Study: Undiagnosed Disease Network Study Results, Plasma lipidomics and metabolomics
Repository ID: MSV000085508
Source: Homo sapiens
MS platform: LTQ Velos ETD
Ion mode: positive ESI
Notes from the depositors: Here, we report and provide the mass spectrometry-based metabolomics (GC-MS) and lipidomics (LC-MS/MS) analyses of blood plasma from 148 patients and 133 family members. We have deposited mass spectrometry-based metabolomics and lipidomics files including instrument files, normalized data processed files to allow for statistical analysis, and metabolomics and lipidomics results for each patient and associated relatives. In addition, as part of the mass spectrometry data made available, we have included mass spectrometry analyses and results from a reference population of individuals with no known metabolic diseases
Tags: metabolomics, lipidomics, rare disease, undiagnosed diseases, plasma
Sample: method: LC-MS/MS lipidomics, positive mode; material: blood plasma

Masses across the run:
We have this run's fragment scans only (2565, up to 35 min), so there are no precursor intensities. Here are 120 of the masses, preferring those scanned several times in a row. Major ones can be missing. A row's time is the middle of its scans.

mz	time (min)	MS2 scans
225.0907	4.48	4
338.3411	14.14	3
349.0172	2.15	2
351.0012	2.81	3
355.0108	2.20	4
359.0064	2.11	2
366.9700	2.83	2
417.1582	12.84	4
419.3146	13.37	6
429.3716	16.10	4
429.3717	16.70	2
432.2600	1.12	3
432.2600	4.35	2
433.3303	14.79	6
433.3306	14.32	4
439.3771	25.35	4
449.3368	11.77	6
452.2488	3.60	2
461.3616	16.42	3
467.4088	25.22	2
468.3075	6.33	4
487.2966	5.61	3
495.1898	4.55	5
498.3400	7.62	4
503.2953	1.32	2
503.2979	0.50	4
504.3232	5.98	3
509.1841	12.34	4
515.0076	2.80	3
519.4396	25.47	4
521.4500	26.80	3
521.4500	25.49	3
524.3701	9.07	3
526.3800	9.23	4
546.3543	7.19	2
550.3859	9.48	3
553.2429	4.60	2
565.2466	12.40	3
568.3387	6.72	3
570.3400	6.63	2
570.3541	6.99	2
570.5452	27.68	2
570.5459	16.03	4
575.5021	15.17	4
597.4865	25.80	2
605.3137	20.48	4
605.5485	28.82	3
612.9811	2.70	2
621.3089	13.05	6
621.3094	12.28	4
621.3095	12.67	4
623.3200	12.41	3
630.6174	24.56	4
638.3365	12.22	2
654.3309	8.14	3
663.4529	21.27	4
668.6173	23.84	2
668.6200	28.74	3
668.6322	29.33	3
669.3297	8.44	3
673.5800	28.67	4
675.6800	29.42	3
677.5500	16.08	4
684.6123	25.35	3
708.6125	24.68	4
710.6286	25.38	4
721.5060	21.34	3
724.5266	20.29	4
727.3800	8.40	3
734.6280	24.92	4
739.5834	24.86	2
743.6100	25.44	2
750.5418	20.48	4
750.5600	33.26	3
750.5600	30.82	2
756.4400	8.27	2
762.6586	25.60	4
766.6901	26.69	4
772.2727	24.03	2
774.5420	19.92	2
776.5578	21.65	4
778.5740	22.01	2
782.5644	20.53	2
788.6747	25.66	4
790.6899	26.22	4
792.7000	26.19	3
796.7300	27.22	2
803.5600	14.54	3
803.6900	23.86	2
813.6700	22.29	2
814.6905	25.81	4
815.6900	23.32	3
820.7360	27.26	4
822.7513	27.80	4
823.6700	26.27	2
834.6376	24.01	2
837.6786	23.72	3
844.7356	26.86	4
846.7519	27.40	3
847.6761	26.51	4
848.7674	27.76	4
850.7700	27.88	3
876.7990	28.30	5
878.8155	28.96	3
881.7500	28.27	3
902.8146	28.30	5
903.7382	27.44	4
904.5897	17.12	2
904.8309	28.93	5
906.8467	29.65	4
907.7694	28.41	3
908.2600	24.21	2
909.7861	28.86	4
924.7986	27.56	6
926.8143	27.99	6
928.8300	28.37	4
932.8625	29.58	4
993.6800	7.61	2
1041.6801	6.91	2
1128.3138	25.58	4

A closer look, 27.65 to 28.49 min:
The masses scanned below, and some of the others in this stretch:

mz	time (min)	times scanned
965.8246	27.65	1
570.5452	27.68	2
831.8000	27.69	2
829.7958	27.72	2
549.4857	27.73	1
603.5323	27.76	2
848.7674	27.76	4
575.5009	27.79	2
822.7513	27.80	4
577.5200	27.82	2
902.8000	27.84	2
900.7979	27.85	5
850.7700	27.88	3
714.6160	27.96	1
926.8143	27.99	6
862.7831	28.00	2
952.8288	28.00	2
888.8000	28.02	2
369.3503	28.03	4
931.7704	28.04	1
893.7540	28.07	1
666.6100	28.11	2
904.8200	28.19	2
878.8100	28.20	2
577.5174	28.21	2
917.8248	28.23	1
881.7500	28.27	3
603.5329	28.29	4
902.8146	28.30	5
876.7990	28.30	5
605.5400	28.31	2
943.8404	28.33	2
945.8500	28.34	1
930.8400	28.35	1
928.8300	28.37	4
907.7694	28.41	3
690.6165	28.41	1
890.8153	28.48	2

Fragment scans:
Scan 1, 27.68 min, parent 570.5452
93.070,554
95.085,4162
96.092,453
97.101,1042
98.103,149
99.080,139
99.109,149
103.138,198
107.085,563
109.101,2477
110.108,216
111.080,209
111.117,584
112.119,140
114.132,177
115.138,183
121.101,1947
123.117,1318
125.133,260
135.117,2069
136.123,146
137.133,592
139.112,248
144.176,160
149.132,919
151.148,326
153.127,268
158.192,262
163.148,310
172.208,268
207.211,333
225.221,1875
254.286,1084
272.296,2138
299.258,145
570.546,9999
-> Ion formula probably C35H72NO4+. A better scan would help confirm this. (p = 0.60).
Annotated peaks:
- 570.546: C35H72NO4+ (precursor)
- 225.221: C15H29O+
- 207.211: C15H27+
- 163.148: C12H19+
- 153.127: C10H17O+
- 151.148: C11H19+
- 149.132: C11H17+
- 139.112: C9H15O+
- 137.133: C10H17+
- 135.117: C10H15+
- 125.133: C9H17+
- 123.117: C9H15+
- 121.101: C9H13+
- 111.117: C8H15+
- 111.080: C7H11O+
- 109.101: C8H13+
- 107.085: C8H11+
- 97.101: C7H13+
- 95.085: C7H11+
- 93.070: C7H9+

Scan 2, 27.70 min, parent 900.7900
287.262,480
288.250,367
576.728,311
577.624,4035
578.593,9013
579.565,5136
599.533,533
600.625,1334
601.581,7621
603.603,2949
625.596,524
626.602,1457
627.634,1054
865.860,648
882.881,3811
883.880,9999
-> Ion formula probably C57H104NO6+. The selected precursor is its M+2 isotope peak.

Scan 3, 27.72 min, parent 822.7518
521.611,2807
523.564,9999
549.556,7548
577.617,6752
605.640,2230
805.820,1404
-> Ion formula probably C51H100NO6+. A better scan would help confirm this.

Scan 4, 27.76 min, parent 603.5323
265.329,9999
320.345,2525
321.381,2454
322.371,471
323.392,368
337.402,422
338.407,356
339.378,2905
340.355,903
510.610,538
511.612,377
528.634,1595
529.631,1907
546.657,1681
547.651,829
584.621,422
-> The ion is C39H71O4+. A better scan would help confirm this.

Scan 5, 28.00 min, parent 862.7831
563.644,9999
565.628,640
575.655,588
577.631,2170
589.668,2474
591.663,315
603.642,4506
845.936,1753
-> Ion formula probably C54H104NO6+.

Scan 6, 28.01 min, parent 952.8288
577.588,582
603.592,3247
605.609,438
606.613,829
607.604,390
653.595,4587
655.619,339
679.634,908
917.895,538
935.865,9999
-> The ion is C61H110NO6+. A better scan would help confirm this. Much of the strong signal is not assigned to this ion.

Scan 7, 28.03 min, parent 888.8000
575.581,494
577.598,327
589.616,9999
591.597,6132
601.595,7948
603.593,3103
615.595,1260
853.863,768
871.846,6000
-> Ion formula probably C56H106NO6+.

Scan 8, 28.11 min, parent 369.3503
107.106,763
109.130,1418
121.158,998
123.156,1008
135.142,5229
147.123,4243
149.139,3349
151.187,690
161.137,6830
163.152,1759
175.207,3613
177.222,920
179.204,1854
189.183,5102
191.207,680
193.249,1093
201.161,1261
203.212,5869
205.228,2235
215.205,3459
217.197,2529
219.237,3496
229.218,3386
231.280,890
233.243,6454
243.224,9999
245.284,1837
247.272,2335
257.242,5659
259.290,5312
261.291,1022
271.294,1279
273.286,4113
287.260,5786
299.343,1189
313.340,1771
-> Ion formula probably C27H45+. A better scan would help confirm this. Much of the strong signal is not assigned to this ion.

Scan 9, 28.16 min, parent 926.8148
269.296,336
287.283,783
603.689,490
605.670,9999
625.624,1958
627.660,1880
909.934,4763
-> Ion formula probably C59H108NO6+.

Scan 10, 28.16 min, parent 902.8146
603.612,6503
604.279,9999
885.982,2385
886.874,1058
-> The ion is C57H108NO6+. A better scan would help confirm this. Much of the strong signal is not assigned to this ion.

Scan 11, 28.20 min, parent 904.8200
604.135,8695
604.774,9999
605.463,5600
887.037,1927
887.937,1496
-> Ion formula probably C57H108NO6+. The selected precursor is its M+2 isotope peak.

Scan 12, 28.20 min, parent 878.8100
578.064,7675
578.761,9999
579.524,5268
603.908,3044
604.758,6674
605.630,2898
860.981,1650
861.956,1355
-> Ion formula probably C55H108NO6+. A better scan would help confirm this.

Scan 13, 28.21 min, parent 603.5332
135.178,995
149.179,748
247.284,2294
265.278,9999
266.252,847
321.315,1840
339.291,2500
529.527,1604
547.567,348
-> Ion formula probably C39H71O4+.

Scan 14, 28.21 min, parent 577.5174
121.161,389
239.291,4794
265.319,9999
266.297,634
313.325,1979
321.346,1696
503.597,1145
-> Ion formula probably C37H69O4+. A better scan would help confirm this.

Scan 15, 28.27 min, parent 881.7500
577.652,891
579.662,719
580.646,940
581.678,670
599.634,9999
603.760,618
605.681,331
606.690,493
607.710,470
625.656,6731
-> The ion is C55H102NaO6+. A better scan would help confirm this.

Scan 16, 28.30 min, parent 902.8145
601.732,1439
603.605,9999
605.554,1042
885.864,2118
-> Ion formula probably C57H108NO6+.
Annotated peaks:
- 603.605: C41H79O2+

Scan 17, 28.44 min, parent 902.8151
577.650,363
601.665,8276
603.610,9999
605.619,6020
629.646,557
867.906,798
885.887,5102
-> Ion formula probably C57H108NO6+.

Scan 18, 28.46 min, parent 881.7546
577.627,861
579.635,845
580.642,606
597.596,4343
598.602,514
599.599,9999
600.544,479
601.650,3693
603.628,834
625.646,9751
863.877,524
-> Ion C55H102NaO6+, likely [M+Na]+ of C55H102O6; structure open. A better scan would help confirm this. (p = 0.89).
Annotated peaks:
- 625.646: C41H85O3+
- 599.599: C38H79O4+
- 577.627: C40H81O+

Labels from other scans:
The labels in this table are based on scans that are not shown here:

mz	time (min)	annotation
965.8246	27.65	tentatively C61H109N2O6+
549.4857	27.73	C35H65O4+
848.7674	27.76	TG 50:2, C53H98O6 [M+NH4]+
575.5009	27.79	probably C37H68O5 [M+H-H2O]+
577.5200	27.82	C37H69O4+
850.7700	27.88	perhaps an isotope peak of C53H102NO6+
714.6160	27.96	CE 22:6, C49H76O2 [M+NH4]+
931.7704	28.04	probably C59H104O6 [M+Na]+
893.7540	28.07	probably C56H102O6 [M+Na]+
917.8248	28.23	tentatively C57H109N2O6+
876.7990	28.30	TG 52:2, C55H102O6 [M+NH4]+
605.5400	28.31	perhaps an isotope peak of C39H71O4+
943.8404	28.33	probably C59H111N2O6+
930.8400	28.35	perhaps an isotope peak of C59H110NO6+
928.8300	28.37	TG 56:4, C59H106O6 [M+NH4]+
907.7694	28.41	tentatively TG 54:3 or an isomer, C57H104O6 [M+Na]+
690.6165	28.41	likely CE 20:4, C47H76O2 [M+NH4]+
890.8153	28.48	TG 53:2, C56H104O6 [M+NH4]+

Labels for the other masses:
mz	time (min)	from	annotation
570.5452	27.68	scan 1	tentatively C35H72NO4+
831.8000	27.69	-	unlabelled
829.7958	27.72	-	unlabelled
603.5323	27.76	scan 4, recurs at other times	probably C39H71O4+ (perhaps background, or a peak's tail)
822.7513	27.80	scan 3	tentatively C51H100NO6+
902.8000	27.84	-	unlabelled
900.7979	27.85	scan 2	perhaps an isotope peak of C57H104NO6+
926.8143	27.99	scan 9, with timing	probably [M+NH4]+ of the molecule that gives 931.7704 (C59H104O6)
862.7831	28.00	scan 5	tentatively C54H104NO6+
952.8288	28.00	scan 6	probably C61H110NO6+ (the spectrum may be mixed)
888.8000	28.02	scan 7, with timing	probably [M+NH4]+ of the molecule that gives 893.7540 (C56H102O6)
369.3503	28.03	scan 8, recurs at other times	tentatively C27H45+ (the spectrum may be mixed) (perhaps background, or a peak's tail)
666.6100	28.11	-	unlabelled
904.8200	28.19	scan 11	perhaps an isotope peak of C57H108NO6+
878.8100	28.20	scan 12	tentatively C55H108NO6+
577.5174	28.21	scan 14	tentatively C37H69O4+
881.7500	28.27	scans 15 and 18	probably C55H102O6 [M+Na]+
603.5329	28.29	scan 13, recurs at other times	tentatively C39H71O4+ (perhaps background, or a peak's tail)
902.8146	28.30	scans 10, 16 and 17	probably C57H108NO6+ (the spectrum may be mixed)
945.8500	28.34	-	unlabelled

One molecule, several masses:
- At 28.04 min, 2 masses probably come from one molecule, C59H104O6: 931.7704 [M+Na]+ and 926.8143 [M+NH4]+.
- At 28.07 min, 2 masses probably come from one molecule, C56H102O6: 893.7540 [M+Na]+ and 888.8000 [M+NH4]+.